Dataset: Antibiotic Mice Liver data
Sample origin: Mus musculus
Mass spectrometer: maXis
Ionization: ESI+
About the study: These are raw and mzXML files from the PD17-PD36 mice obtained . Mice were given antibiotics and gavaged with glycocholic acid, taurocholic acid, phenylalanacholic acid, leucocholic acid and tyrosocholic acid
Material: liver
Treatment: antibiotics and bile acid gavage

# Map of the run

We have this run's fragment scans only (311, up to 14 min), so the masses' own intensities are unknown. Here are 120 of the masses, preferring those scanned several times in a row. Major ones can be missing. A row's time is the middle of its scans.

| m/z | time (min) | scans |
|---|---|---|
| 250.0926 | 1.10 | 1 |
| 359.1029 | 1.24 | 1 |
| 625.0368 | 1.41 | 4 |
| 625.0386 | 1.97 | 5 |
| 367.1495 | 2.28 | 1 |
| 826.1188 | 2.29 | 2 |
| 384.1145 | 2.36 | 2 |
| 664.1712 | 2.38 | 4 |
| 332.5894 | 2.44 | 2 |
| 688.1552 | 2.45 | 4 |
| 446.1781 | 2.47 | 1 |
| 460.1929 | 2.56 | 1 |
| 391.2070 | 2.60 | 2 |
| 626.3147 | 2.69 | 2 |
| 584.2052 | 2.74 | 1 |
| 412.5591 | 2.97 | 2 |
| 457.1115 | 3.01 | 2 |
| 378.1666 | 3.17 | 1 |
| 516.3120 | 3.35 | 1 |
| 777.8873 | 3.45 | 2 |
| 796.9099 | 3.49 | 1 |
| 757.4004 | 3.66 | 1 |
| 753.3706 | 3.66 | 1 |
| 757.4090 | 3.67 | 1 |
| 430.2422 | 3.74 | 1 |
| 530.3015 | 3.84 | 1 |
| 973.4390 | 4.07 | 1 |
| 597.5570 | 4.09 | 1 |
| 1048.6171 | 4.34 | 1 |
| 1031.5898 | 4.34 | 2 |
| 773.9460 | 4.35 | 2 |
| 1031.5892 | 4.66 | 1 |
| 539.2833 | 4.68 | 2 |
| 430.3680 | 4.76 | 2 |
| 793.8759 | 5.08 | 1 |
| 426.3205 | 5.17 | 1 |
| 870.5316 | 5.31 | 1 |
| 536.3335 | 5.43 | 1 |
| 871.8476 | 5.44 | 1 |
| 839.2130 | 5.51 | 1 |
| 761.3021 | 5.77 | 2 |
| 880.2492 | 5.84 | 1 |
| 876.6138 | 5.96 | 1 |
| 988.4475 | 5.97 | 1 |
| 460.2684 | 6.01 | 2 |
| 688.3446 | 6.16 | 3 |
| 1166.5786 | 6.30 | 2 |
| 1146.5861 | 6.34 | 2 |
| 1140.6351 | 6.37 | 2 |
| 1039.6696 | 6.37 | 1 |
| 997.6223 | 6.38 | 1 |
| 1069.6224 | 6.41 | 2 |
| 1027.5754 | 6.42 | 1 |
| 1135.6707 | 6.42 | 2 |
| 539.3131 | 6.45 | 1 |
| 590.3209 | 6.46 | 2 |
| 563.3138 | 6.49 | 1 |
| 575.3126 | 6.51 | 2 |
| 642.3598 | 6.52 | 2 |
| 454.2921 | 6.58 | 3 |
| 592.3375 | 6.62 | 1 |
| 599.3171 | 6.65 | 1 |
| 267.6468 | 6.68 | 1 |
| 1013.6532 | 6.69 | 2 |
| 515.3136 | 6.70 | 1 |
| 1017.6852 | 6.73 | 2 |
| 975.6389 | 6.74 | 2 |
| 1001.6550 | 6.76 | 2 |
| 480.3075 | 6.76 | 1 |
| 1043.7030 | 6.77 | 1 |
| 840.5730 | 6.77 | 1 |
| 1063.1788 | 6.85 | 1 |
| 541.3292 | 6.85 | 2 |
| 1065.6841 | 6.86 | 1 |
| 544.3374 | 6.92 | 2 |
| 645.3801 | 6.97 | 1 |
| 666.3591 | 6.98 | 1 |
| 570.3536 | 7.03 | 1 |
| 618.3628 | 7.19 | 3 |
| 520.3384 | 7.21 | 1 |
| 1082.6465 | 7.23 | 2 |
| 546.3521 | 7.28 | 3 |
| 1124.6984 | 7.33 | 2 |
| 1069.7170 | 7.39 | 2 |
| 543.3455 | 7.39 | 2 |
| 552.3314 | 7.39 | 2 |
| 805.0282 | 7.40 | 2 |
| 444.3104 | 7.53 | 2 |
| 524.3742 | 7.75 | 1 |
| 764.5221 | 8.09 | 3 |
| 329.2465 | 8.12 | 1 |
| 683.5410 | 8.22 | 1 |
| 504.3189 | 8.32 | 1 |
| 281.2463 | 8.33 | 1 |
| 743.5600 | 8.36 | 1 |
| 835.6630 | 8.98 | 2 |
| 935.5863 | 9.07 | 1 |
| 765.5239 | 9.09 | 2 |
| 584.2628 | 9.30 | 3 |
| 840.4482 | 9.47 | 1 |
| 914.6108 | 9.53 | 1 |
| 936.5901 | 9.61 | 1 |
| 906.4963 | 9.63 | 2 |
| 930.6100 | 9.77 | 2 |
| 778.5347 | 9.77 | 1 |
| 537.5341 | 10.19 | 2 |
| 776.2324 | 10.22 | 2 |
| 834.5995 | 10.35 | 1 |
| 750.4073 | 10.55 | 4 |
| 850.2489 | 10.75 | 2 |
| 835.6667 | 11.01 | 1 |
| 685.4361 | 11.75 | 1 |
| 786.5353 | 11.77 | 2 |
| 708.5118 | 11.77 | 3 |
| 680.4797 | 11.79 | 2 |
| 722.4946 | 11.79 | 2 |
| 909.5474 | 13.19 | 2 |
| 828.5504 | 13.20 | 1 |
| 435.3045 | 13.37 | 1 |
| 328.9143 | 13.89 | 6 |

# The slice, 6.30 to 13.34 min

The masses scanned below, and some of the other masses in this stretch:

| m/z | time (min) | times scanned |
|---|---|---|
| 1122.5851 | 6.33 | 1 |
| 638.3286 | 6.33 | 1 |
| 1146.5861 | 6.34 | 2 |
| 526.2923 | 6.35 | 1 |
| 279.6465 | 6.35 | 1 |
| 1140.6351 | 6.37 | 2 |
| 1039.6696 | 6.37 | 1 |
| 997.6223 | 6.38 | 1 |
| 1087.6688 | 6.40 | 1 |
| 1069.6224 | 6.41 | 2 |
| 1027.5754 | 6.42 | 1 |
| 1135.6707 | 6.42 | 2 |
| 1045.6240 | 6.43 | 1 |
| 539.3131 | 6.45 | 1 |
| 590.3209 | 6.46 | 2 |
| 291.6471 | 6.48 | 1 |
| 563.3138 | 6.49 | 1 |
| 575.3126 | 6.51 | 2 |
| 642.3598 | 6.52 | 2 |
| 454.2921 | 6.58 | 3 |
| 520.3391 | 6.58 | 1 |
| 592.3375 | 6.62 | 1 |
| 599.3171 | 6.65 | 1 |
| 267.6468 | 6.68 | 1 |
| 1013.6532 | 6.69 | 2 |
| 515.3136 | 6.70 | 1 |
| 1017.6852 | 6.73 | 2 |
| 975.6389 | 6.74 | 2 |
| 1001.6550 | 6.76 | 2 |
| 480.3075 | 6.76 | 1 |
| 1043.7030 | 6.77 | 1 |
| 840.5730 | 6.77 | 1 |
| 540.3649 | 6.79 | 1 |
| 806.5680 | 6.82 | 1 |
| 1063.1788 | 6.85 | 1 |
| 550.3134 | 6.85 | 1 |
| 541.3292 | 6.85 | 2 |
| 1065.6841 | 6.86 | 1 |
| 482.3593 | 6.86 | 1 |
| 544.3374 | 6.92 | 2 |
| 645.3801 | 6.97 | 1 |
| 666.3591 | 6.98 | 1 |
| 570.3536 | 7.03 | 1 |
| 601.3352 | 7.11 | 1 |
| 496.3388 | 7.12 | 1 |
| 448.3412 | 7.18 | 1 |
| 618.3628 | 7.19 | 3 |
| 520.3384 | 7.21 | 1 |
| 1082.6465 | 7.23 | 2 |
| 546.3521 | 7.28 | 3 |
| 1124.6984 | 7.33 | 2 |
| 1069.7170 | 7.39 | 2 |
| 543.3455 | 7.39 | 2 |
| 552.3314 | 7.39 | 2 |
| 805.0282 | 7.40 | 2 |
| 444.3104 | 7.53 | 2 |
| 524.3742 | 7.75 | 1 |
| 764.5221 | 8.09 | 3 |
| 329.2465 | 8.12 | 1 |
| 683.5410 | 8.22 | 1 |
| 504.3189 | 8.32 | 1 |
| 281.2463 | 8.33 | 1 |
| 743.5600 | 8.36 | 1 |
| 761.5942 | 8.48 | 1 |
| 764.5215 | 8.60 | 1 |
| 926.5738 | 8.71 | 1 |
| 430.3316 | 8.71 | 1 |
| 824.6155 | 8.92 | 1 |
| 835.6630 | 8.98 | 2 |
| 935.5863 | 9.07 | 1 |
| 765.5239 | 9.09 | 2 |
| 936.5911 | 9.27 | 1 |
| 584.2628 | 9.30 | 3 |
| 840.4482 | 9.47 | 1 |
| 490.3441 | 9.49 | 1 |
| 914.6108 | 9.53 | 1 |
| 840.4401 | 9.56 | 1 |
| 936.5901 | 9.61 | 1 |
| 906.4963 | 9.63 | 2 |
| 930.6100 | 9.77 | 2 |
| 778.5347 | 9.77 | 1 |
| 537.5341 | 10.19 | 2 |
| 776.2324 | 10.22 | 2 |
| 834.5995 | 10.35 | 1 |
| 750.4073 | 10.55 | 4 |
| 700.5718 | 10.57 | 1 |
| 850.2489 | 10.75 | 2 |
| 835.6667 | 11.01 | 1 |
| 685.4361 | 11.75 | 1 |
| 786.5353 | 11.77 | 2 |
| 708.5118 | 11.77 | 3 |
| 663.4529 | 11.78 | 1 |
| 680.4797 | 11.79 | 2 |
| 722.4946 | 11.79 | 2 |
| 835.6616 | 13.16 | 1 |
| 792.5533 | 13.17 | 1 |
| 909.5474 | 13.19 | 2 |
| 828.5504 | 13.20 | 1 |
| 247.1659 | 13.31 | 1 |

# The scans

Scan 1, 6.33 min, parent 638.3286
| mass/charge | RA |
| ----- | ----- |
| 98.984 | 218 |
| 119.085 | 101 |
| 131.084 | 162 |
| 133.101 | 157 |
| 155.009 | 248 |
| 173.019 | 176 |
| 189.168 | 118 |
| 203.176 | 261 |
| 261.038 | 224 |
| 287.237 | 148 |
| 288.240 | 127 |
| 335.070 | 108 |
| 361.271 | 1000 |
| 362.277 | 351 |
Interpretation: Fragments with one fitting formula: 133.101 C10H13+, 119.085 C9H11+. Formula: undetermined. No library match.

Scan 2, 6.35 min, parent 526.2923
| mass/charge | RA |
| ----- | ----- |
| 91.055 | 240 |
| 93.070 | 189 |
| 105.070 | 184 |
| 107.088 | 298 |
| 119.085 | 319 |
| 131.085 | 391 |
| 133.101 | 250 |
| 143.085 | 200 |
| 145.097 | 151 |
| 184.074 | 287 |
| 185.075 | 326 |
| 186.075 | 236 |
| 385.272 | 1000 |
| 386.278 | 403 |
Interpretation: Best ion formula, uncertain: C27H45NO7P+. Estimated probability 0.76.
Fragment ions: 385.272 C25H37O3+ loss of C2H8NO4P | 186.075 C8H12NO4+ | 143.085 C11H11+ | 133.101 C10H13+ | 131.085 C10H11+ | 119.085 C9H11+ | 105.070 C8H9+ | 93.070 C7H9+ | 91.055 C7H7+

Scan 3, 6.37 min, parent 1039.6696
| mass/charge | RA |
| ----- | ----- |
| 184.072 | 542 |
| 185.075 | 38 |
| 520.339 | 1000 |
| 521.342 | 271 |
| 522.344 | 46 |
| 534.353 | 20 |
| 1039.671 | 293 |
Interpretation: Best ion formula, uncertain: C52H101N2O14P2+. This scan alone may not settle the call. Much of the strong signal is not assigned to this ion.

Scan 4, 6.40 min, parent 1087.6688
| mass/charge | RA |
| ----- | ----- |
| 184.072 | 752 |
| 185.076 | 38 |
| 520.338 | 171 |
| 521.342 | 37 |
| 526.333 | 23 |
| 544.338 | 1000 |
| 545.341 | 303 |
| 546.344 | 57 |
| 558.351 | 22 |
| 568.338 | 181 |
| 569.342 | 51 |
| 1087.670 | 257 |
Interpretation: The ion is C56H101N2O14P2+. Much of the strong signal is not assigned to this ion.

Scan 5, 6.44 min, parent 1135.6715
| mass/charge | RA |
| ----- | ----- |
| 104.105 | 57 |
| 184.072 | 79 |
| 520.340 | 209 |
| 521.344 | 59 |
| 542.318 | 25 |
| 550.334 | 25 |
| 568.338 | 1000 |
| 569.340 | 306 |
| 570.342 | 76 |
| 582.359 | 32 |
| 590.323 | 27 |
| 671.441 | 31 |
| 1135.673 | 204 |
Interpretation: The ion is C60H101N2O14P2+. Much of the strong signal is not assigned to this ion.

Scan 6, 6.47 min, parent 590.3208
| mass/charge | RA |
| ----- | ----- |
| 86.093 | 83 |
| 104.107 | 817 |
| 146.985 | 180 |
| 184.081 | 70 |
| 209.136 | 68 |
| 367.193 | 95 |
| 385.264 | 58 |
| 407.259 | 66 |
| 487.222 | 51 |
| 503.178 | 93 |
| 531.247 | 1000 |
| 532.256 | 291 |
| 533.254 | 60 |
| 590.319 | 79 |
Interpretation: A weak lead: LPC 22:6, C30H50NO7P, [M+Na]+. Estimated probability 0.60.
Fragment ions: 590.319 precursor | 532.256 C27H42NaO7P+• | 531.247 C27H41NaO7P+ loss of C3H9N | 487.222 C25H37NaO6P+ loss of C5H13NO | 104.107 C5H14NO+

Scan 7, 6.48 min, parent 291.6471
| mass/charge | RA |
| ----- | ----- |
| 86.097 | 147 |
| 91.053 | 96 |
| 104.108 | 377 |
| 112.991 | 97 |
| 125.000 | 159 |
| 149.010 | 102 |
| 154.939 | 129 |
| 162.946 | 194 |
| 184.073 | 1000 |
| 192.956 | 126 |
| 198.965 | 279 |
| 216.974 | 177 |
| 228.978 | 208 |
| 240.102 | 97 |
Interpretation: Fragments with one fitting formula: 86.097 C5H12N+. Formula: undetermined. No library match.

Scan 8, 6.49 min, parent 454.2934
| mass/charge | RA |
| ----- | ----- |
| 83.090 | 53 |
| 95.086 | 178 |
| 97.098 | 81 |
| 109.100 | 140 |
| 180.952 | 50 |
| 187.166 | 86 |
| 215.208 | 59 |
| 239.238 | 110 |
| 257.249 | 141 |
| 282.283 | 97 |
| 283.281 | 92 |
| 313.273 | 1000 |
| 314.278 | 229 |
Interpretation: LPE 16:0, C21H44NO7P, [M+H]+; lysophosphatidylethanolamine by its class-specific fragments.
Fragment ions: 313.273 C19H37O3+ loss of C2H8NO4P | 109.100 C8H13+

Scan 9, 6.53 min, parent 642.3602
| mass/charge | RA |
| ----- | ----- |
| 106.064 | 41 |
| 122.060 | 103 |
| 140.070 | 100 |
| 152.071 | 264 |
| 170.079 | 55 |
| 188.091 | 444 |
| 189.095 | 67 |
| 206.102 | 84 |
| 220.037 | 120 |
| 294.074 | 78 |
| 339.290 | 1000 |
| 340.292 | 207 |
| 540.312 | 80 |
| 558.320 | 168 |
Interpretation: Fragments with one fitting formula: 152.071 C8H10NO2+, 122.060 C7H8NO+. Formula: undetermined. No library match.

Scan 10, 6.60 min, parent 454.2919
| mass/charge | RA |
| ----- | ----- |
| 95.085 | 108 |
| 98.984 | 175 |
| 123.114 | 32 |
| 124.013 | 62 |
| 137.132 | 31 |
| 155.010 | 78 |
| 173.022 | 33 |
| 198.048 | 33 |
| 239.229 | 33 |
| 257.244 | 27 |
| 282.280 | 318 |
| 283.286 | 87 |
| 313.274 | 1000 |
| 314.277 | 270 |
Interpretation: LPE 16:0, C21H44NO7P, [M+H]+; lysophosphatidylethanolamine by its class-specific fragments. The spectrum gives chain length, not branching or attachment site.
Fragment ions: 313.274 C19H37O3+ loss of C2H8NO4P | 155.010 C3H8O5P+ | 98.984 H4O4P+ | 95.085 C7H11+

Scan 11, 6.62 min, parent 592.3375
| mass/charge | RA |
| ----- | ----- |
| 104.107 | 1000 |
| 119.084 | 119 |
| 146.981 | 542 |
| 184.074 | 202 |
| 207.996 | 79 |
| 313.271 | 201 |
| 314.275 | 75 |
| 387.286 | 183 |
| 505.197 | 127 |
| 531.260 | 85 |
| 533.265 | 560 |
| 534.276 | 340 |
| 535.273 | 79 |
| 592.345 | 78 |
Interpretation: Likely the lipid LPC 22:5 or its isomer PC O-22:5 (C30H52NO7P, [M+Na]+). Another ion of the same compound would help confirm this. Estimated probability 0.81.
Fragment ions: 533.265 C27H43NaO7P+ loss of C3H9N | 387.286 C23H40NaO3+ | 146.981 C2H5NaO4P+ | 104.107 C5H14NO+

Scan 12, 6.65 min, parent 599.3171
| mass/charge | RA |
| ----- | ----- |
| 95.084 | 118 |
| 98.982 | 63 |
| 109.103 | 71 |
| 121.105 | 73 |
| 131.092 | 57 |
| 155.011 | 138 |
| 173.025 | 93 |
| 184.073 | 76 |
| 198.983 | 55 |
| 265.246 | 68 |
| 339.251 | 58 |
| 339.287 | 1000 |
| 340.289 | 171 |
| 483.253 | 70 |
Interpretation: A weak lead: LPI 18:1, C27H51O12P, [M+H]+. This scan alone may not settle the call. Estimated probability 0.59.
Fragment ions: 339.287 C21H39O3+ | 339.251 C20H35O4+

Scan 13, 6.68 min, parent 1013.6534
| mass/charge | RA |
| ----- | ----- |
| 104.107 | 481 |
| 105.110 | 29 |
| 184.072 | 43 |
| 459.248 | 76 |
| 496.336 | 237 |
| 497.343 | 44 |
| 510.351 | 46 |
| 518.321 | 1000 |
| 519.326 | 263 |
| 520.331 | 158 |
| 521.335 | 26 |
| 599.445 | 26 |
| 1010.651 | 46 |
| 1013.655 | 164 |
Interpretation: The ion is C48H100N2NaO14P2+. Estimated probability 0.99. Class: Glycerophospholipids.
Fragment ions: 1013.655 precursor | 104.107 C5H14NO+

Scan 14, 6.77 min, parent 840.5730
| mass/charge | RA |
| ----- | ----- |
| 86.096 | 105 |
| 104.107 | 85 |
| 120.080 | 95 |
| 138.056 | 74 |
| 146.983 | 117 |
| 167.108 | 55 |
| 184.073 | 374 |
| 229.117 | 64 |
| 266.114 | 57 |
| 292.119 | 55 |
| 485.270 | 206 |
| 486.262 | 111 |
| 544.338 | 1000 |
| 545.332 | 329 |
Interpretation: Tentatively CCCCCCC=CCCCCCCCCCC(=O)OC(COC(=O)CCCC=CCC1C(O)CC(O)C1C=CC(O)CCCCC)COP(=O)([O-])OCC[N+](C)(C)C or a related isomer (C46H84NO11P, [M+H-H2O]+). Estimated probability 0.50.
Fragment ions: 544.338 C28H51NO7P+ | 486.262 C24H41NO7P+ | 266.114 C10H21NO5P+ | 146.983 C4H4O4P+ | 138.056 C7H8NO2+ | 120.080 C8H10N+ | 104.107 C5H14NO+ | 86.096 C5H12N+

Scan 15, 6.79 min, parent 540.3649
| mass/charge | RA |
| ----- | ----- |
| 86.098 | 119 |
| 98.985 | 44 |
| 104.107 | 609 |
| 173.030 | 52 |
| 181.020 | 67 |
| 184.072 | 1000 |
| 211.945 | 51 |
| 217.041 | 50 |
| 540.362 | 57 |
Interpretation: A weak lead: LPC 18:0;O, C26H54NO8P, [M+H]+. Estimated probability 0.82.
Fragment ions: 540.362 precursor | 104.107 C5H14NO+ | 98.985 H4O4P+

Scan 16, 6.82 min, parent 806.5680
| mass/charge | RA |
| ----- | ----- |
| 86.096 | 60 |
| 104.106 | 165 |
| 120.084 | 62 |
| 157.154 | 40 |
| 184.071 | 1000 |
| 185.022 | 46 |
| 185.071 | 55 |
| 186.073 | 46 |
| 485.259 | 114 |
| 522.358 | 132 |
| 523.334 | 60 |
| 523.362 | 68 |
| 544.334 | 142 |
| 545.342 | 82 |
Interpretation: Fragments with one fitting formula: 104.106 C5H14NO+, 86.096 C5H12N+. Possible markers: 104.106 (choline). Formula: undetermined. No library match.

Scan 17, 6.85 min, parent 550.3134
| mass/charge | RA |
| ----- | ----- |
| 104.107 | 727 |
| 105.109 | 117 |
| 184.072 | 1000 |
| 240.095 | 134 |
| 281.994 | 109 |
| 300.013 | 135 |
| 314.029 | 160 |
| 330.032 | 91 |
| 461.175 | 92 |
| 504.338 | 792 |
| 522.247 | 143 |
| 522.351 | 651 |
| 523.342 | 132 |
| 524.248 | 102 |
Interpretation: The ion is C26H49NO9P+.

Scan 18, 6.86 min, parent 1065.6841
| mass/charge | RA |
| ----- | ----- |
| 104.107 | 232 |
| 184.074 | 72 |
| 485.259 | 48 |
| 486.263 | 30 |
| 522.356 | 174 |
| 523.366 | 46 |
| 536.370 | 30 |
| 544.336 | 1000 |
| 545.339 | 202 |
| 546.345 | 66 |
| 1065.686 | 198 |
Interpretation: The ion is C52H104N2NaO14P2+. Much of the strong signal is not assigned to this ion.

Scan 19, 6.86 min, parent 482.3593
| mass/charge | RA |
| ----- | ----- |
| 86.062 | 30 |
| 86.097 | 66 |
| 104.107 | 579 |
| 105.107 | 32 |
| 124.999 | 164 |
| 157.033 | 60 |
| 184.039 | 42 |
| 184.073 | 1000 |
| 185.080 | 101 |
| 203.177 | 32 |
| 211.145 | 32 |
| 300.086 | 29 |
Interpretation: Likely the lipid LPC O-16:0 (C24H52NO6P, [M+H]+). Estimated probability 0.89.
Fragment ions: 124.999 C2H6O4P+ | 104.107 C5H14NO+ | 86.097 C5H12N+

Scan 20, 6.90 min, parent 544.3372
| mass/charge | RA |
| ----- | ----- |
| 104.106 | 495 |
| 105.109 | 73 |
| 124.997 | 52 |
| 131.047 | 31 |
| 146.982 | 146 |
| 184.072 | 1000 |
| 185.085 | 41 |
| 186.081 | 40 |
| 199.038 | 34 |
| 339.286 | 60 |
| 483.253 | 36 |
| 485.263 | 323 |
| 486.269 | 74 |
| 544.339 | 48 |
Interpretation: Best ion formula, uncertain: C26H52NNaO7P+. Estimated probability 0.61. Class: Glycerophospholipids.
Fragment ions: 544.339 precursor | 485.263 C23H43NaO7P+ loss of C3H9N | 339.286 C19H40NaO3+ | 146.982 C2H5NaO4P+

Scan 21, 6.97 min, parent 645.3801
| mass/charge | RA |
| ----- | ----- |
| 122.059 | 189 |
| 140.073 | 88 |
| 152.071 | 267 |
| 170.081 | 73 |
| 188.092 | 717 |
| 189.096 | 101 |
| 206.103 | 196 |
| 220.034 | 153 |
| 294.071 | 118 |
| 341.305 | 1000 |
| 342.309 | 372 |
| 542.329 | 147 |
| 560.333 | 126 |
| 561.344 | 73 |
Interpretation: Fragments with one fitting formula: 170.081 C8H12NO3+, 152.071 C8H10NO2+, 122.059 C7H8NO+. Formula: undetermined. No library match.

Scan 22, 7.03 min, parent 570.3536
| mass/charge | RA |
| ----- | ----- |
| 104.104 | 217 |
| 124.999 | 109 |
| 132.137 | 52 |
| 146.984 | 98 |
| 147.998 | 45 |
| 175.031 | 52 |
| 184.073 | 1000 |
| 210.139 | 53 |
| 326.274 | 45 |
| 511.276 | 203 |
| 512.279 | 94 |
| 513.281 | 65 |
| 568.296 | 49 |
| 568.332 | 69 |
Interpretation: Likely formula C30H52NO7P ([M+H]+, ion C30H53NO7P+). Estimated probability 0.91. Class: Glycerophospholipids. This scan alone may not settle the call.
Fragment ions: 146.984 C4H4O4P+ | 132.137 C7H18NO+ | 124.999 C2H6O4P+

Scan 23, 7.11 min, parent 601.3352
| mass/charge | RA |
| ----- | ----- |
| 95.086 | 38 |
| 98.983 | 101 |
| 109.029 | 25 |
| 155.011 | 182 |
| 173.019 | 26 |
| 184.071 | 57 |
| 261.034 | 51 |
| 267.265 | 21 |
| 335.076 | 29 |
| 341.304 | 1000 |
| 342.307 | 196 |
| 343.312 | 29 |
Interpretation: Likely the lipid LPI 18:0 (C27H53O12P, [M+H]+). Estimated probability 0.77.
Fragment ions: 341.304 C21H41O3+ | 155.011 C3H8O5P+ | 98.983 H4O4P+

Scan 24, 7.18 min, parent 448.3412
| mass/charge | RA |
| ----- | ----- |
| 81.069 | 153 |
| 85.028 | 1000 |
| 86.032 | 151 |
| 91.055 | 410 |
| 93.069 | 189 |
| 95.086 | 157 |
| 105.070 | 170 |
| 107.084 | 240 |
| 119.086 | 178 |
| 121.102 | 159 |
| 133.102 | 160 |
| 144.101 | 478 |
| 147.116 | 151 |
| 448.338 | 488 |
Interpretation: Fragments with one fitting formula: 147.116 C11H15+, 105.070 C8H9+, 93.069 C7H9+, 85.028 C4H5O2+, 81.069 C6H9+. Formula: undetermined. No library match.

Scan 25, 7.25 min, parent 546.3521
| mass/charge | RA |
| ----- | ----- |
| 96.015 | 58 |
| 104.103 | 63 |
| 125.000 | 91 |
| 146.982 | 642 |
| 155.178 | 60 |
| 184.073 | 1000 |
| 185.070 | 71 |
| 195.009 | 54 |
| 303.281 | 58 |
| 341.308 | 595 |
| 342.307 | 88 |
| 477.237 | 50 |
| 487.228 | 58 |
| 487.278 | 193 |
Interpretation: The ion is C26H54NNaO7P+. Estimated probability 1.00.
Fragment ions: 487.278 C23H45NaO7P+ loss of C3H9N | 341.308 C24H39N+• | 155.178 C11H23+ | 146.982 C2H5NaO4P+

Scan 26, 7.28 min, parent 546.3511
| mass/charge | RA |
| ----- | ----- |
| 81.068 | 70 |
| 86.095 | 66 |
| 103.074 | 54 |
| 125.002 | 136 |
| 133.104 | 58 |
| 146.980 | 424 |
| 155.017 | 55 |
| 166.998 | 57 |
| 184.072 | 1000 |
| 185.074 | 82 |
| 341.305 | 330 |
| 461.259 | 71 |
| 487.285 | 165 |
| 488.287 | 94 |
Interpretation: The ion is C26H54NNaO7P+. Estimated probability 1.00.
Fragment ions: 341.305 C21H41O3+

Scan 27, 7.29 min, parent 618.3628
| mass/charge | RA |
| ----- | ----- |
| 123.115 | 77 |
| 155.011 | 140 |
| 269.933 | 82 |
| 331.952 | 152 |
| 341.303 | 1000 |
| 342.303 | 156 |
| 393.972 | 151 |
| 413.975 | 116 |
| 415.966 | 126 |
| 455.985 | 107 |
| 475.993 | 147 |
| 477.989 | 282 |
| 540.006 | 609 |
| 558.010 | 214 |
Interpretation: Comes out with scan 23, and the two masses fit one molecule, C27H53O12P, as [M+H]+ there and [M+NH4]+ here. Likely the lipid LPI 18:0 (C27H53O12P, [M+NH4]+). Much of the strong signal is not assigned to this ion.

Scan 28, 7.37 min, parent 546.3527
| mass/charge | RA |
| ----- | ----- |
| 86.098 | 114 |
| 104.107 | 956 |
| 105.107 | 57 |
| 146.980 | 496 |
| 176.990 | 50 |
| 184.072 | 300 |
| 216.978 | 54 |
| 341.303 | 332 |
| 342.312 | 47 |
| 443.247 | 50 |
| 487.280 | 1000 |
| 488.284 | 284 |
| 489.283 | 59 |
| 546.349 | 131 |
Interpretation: A weak lead: LPC 18:0, C26H54NO7P, [M+Na]+. Estimated probability 0.53.
Fragment ions: 546.349 precursor | 487.280 C23H45NaO7P+ loss of C3H9N | 341.303 C21H41O3+ | 104.107 C5H14NO+

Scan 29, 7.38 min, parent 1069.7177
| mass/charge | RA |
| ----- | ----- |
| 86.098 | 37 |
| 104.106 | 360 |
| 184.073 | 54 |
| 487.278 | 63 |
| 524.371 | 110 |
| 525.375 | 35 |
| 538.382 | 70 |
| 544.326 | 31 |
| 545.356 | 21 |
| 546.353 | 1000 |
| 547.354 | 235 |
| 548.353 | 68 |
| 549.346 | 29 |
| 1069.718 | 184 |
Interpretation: The ion is C52H108N2NaO14P2+. Another ion of the same compound would help confirm this. Much of the strong signal is not assigned to this ion.

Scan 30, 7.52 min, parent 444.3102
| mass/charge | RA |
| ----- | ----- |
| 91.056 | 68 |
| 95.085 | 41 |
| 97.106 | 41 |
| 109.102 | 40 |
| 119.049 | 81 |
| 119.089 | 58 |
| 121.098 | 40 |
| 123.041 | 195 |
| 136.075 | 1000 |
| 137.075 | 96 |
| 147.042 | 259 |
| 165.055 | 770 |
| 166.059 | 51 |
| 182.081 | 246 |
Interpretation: FA 18:2 amide of tyrosine, C27H41NO4, [M+H]+ (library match).
Fragment ions: 182.081 C9H12NO3+ | 165.055 C9H9O3+ | 136.075 C8H10NO+ | 119.049 C8H7O+ | 109.102 C8H13+ | 95.085 C7H11+

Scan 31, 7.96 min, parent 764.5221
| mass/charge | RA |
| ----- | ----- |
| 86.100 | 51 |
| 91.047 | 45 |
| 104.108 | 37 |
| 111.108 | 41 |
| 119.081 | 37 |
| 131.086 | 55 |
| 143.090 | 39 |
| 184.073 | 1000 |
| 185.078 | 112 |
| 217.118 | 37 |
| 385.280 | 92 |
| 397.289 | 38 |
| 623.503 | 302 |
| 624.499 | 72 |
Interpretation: The ion is C43H75NO8P+. Estimated probability 0.99.
Fragment ions: 624.499 C40H66NO4+ loss of C3H9O4P | 623.503 C41H67O4+ loss of C2H8NO4P | 131.086 C10H11+

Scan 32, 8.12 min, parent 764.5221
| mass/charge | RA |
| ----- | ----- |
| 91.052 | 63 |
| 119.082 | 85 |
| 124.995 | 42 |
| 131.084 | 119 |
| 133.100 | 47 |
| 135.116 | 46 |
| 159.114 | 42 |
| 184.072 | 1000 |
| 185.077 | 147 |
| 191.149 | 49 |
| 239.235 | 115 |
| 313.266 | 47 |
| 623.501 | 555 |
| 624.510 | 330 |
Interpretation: The ion is C43H75NO8P+. Estimated probability 0.99. Class: Glycerophospholipids.
Fragment ions: 624.510 C37H71NO4P+ loss of C6H4O4 | 623.501 C41H67O4+ loss of C2H8NO4P | 135.116 C10H15+ | 133.100 C10H13+

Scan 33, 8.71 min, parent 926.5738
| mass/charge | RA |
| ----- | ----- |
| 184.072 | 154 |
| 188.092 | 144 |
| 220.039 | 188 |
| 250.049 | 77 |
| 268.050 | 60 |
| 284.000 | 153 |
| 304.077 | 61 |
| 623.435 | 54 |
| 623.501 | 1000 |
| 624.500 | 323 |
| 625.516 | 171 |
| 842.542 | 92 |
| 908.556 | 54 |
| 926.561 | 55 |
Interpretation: Best ion formula, uncertain: C49H85NO13P+. This scan alone may not settle the call. Estimated probability 0.78.
Fragment ions: 624.500 C40H66NO4+ | 304.077 C8H19NO9P+ | 284.000 C3H11NO12P+ | 250.049 C15H8NO3+ | 188.092 C8H14NO4+

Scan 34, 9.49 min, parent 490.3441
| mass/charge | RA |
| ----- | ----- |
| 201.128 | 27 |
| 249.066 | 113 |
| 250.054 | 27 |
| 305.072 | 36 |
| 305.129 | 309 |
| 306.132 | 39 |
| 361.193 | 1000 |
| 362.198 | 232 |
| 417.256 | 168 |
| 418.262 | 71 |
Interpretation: Best ion formula, uncertain: C29H49NO3P+. Estimated probability 0.52.
Fragment ions: 361.193 C21H30O3P+ loss of C8H19N | 305.129 C17H22O3P+ loss of C12H27N | 249.066 C13H14O3P+
Possible structures for C29H45O3P [M+NH4]+ (probability): CC(C)(C)c1ccc(OP(C)(=O)Oc2ccc(C(C)(C)C)cc2C(C)(C)C)c(C(C)(C)C)c1, p=0.24 | bis(2,4-ditert-butylphenyl) methyl phosphite, COP(Oc1ccc(C(C)(C)C)cc1C(C)(C)C)Oc1ccc(C(C)(C)C)cc1C(C)(C)C, p=0.07 | other, p=0.69

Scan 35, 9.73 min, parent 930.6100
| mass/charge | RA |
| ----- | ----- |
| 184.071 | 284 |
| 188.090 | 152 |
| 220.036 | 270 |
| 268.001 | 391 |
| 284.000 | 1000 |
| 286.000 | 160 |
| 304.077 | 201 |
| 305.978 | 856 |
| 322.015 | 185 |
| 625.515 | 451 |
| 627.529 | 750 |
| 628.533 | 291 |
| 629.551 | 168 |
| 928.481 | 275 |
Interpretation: Best ion formula, uncertain: C49H89NO13P+. This scan alone may not settle the call. Estimated probability 0.82.
Fragment ions: 629.551 C41H73O4+ | 304.077 C8H19NO9P+ | 284.000 C3H11NO12P+ | 220.036 C7H11NO5P+

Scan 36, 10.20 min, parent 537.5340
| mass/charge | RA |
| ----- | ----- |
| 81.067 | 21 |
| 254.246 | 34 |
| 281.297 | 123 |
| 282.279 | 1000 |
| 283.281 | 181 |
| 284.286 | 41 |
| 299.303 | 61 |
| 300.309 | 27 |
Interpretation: Ranked ion formulas (unconfirmed): C34H69N2O2+ 0.26. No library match.

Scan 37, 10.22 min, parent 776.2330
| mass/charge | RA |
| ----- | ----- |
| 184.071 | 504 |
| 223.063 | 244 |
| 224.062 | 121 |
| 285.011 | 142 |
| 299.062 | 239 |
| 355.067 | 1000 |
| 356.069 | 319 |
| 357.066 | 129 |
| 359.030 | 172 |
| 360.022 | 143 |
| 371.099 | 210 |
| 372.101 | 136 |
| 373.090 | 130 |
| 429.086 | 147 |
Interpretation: Likely siloxane background ion. Estimated probability 0.95.

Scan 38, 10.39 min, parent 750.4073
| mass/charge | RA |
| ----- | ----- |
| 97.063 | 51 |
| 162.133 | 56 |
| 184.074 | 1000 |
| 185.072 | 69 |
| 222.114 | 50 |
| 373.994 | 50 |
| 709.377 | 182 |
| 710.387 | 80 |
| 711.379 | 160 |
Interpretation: Best formula C42H52FN9OS as [M+H]+; not identified further.
Fragment ions: 709.377 C40H50FN8OS+ loss of C2H3N | 222.114 C10H13FN5+

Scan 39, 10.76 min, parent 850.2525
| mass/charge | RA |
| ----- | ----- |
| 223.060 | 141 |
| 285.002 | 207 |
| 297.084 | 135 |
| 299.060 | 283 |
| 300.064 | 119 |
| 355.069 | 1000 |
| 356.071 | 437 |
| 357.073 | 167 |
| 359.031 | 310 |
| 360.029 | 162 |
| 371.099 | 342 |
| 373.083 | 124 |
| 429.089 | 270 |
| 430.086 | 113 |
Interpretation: Likely siloxane background ion. Estimated probability 0.95.

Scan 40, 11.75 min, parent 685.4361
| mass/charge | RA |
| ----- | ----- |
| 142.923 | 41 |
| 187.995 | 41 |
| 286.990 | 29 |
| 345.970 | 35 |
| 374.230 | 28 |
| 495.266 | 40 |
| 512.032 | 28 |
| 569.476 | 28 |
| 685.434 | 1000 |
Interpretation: Best ion formula, uncertain: C42H63NaO4P+. Another ion of the same compound would help confirm this.

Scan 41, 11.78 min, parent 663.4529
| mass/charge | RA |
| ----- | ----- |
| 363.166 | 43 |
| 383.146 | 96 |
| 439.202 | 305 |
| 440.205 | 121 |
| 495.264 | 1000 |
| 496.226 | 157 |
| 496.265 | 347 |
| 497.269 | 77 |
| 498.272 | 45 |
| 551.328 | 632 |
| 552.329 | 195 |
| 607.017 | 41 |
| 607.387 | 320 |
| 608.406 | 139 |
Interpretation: [M+H]+ of C42H63O4P, probably Tris(2,4-di-tert-butylphenyl)phosphate, CC(C)(C)c1ccc(OP(=O)(Oc2ccc(C(C)(C)C)cc2C(C)(C)C)Oc2ccc(C(C)(C)C)cc2C(C)(C)C)c(C(C)(C)C)c1. Estimated probability 0.82.
Fragment ions: 607.387 C38H56O4P+ loss of C4H8 | 551.328 C34H48O4P+ loss of C8H16 | 495.264 C30H40O4P+ loss of C12H24 | 439.202 C26H32O4P+
Possible structures for C42H63O4P [M+H]+ (probability): Tris(2,4-di-tert-butylphenyl)phosphate, CC(C)(C)c1ccc(OP(=O)(Oc2ccc(C(C)(C)C)cc2C(C)(C)C)Oc2ccc(C(C)(C)C)cc2C(C)(C)C)c(C(C)(C)C)c1, p=0.82 | other, p=0.18

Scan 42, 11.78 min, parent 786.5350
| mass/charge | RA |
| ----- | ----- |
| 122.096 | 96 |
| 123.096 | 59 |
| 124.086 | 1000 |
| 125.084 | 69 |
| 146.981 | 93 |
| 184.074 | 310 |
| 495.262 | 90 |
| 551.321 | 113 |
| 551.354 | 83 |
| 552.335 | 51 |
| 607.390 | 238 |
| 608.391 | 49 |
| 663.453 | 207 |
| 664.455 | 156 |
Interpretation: Fragments with one fitting formula: 124.086 C6H10N3+, 122.096 C8H12N+. Formula: undetermined. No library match.

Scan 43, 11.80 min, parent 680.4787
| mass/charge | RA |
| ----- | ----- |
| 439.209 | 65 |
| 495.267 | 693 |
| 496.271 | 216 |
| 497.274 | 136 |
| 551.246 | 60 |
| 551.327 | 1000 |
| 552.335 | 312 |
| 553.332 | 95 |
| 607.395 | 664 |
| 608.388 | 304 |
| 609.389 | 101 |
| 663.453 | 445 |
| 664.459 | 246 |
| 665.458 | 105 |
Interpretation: Appears at about the same time as scan 41, and the two masses fit one molecule, C42H63O4P, as [M+H]+ there and [M+NH4]+ here. [M+NH4]+ of C42H63O4P, probably Tris(2,4-di-tert-butylphenyl)phosphate, CC(C)(C)c1ccc(OP(=O)(Oc2ccc(C(C)(C)C)cc2C(C)(C)C)Oc2ccc(C(C)(C)C)cc2C(C)(C)C)c(C(C)(C)C)c1. Estimated probability 0.80. Class: Organic phosphoric acids and derivatives.
Fragment ions: 664.459 C42H65O4P+• | 663.453 C42H64O4P+ loss of NH3 | 552.335 C34H49O4P+• | 551.327 C34H48O4P+ loss of C8H19N | 495.267 C30H40O4P+ loss of C12H27N
Possible structures for C42H63O4P [M+NH4]+ (probability): Tris(2,4-di-tert-butylphenyl)phosphate, CC(C)(C)c1ccc(OP(=O)(Oc2ccc(C(C)(C)C)cc2C(C)(C)C)Oc2ccc(C(C)(C)C)cc2C(C)(C)C)c(C(C)(C)C)c1, p=0.80 | other, p=0.20

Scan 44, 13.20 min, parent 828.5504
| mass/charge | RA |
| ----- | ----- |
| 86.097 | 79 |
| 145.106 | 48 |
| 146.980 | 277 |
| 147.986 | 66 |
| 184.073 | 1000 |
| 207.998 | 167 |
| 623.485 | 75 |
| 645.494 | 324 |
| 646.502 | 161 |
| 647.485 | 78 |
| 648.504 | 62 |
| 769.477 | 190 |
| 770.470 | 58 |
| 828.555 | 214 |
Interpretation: Best ion formula, uncertain: C48H79NO8P+. Estimated probability 0.50.
Fragment ions: 828.555 precursor | 769.477 C45H70O8P+ loss of C3H9N | 86.097 C5H12N+

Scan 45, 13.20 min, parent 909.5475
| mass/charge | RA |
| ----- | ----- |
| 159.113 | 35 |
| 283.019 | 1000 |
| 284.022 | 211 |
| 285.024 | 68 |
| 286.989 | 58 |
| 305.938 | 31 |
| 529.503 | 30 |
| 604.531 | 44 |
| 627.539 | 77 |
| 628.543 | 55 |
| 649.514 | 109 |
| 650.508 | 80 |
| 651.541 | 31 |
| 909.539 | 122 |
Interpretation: A weak lead: PI 38:4, C47H83O13P, [M+Na]+. Estimated probability 0.51.
Fragment ions: 909.539 precursor | 283.019 C6H13NaO9P+

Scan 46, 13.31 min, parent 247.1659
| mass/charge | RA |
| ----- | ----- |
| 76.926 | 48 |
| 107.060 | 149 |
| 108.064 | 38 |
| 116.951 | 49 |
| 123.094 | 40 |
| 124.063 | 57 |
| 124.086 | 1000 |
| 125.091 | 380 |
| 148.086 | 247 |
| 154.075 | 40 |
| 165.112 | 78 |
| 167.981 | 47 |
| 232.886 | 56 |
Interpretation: Best ion formula, uncertain: C12H19N6+. This spectrum alone may not be enough to confirm it. Estimated probability 0.51.
Fragment ions: 165.112 C8H13N4+ loss of C4H6N2 | 148.086 C8H10N3+ loss of C4H9N3 | 124.086 C6H10N3+ loss of C6H9N3 | 107.060 C6H7N2+ loss of C6H12N4

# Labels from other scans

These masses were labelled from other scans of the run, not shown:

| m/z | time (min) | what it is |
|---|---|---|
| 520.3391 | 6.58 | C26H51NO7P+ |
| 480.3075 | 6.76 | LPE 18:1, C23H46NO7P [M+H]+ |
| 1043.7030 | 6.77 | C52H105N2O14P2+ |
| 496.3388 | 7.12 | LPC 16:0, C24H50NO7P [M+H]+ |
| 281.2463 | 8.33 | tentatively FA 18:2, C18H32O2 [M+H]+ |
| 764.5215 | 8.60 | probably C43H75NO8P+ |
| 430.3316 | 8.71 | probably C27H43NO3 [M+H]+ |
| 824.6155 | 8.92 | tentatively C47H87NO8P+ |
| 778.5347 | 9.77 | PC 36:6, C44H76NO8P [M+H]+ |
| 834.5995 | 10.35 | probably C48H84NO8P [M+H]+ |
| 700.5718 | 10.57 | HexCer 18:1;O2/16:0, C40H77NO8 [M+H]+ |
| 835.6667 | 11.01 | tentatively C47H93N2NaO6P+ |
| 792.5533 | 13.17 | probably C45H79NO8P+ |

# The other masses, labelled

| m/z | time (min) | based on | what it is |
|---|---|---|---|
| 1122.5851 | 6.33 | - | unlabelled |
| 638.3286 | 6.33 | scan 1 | unlabelled |
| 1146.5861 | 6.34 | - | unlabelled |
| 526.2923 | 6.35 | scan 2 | tentatively C27H45NO7P+ |
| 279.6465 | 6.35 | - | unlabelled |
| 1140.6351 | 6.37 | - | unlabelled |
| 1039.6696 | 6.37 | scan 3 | tentatively C52H101N2O14P2+ (the spectrum may be mixed) |
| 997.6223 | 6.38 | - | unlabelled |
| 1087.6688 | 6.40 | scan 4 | probably C56H101N2O14P2+ (the spectrum may be mixed) |
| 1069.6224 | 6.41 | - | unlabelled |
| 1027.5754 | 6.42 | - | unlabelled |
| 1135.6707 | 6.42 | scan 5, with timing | probably [2M+H]+ of the molecule that gives 590.3209 (tentatively LPC 22:6) |
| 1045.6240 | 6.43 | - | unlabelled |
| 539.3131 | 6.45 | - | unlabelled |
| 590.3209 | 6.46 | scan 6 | tentatively LPC 22:6, C30H50NO7P [M+Na]+ |
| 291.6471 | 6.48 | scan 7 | unlabelled |
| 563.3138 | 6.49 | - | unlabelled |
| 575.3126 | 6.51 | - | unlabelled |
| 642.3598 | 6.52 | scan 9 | unlabelled |
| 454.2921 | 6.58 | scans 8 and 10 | LPE 16:0, C21H44NO7P [M+H]+ |
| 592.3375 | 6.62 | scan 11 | likely LPC 22:5 or its isomer PC O-22:5, C30H52NO7P [M+Na]+ |
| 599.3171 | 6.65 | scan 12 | tentatively LPI 18:1, C27H51O12P [M+H]+ |
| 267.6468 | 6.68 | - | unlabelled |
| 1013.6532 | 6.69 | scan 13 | C48H100N2NaO14P2+ |
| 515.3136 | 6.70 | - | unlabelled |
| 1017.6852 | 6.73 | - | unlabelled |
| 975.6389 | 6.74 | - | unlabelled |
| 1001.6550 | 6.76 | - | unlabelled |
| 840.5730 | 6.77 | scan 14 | tentatively CCCCCCC=CCCCCCCCCCC(=O)OC(COC(=O)CCCC=CCC1C(O)CC(O)C1C=CC(O)CCCCC)COP(=O)([O-])OCC[N+](C)(C)C or an isomer, C46H84NO11P [M+H-H2O]+ |
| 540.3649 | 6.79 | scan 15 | tentatively LPC 18:0;O, C26H54NO8P [M+H]+ |
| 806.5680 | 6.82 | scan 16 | unlabelled |
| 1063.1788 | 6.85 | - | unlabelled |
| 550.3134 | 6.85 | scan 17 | probably C26H49NO9P+ |
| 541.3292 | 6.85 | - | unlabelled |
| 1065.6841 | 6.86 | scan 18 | probably C52H104N2NaO14P2+ (the spectrum may be mixed) |
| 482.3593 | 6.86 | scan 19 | likely LPC O-16:0, C24H52NO6P [M+H]+ |
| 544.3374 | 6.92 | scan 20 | tentatively C26H52NNaO7P+ |
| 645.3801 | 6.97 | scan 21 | unlabelled |
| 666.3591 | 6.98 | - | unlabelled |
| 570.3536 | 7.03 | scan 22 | probably C30H52NO7P [M+H]+ |
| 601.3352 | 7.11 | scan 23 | likely LPI 18:0, C27H53O12P [M+H]+ |
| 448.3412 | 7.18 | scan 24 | unlabelled |
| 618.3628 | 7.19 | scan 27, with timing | probably [M+NH4]+ of the molecule that gives 601.3352 (likely LPI 18:0) |
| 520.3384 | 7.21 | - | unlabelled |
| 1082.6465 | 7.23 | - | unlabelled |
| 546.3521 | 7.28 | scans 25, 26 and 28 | tentatively LPC 18:0, C26H54NO7P [M+Na]+ |
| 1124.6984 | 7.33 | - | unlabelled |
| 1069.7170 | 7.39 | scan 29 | probably C52H108N2NaO14P2+ (the spectrum may be mixed) |
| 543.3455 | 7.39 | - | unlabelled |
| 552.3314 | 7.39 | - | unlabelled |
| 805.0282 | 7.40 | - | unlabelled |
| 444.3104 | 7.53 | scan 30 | putatively FA 18:2 amide of tyrosine, C27H41NO4 [M+H]+ |
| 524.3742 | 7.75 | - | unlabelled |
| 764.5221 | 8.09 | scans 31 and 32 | C43H75NO8P+ |
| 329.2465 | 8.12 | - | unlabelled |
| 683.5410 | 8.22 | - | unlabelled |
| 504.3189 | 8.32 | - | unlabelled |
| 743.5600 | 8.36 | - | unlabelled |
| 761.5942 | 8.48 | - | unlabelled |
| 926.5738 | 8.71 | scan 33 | tentatively C49H85NO13P+ |
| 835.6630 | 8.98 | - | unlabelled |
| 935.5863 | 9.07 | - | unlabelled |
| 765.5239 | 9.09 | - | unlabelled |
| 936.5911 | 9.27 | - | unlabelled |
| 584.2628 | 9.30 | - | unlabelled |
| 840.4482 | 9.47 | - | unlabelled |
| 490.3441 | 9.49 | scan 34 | tentatively C29H49NO3P+ |
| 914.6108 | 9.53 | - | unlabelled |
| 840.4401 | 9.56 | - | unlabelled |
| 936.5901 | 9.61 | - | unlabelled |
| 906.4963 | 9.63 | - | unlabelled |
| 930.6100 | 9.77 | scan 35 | tentatively C49H89NO13P+ |
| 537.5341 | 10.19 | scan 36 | unlabelled |
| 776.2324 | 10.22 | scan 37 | probably a siloxane background ion |
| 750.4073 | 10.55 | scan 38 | probably C42H52FN9OS [M+H]+ |
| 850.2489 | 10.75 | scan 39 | probably a siloxane background ion |
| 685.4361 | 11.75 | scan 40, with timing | probably [M+Na]+ of the molecule that gives 663.4529 (likely Tris(2,4-di-tert-butylphenyl)phosphate), usually a lab contaminant |
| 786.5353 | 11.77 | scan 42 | unlabelled |
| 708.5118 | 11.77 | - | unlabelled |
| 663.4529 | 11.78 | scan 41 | likely Tris(2,4-di-tert-butylphenyl)phosphate, C42H63O4P [M+H]+, usually a lab contaminant |
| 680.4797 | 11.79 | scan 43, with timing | probably [M+NH4]+ of the molecule that gives 663.4529 (likely Tris(2,4-di-tert-butylphenyl)phosphate), usually a lab contaminant |
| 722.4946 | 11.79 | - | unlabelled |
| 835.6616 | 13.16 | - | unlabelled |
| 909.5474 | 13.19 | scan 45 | tentatively PI 38:4, C47H83O13P [M+Na]+ |
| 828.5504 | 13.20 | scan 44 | tentatively C48H79NO8P+ |
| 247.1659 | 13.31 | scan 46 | tentatively C12H19N6+ |

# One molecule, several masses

- At 6.46 min, 2 masses probably come from one molecule, tentatively LPC 22:6 (C30H50NO7P): 590.3209 [M+Na]+ and 1135.6707 [2M+H]+.
- At 7.11 min, 2 masses probably come from one molecule, likely LPI 18:0 (C27H53O12P): 601.3352 [M+H]+ and 618.3628 [M+NH4]+.
- At 11.78 min, 3 masses probably come from one molecule, likely Tris(2,4-di-tert-butylphenyl)phosphate (C42H63O4P), usually a lab contaminant: 663.4529 [M+H]+, 685.4361 [M+Na]+ and 680.4797 [M+NH4]+.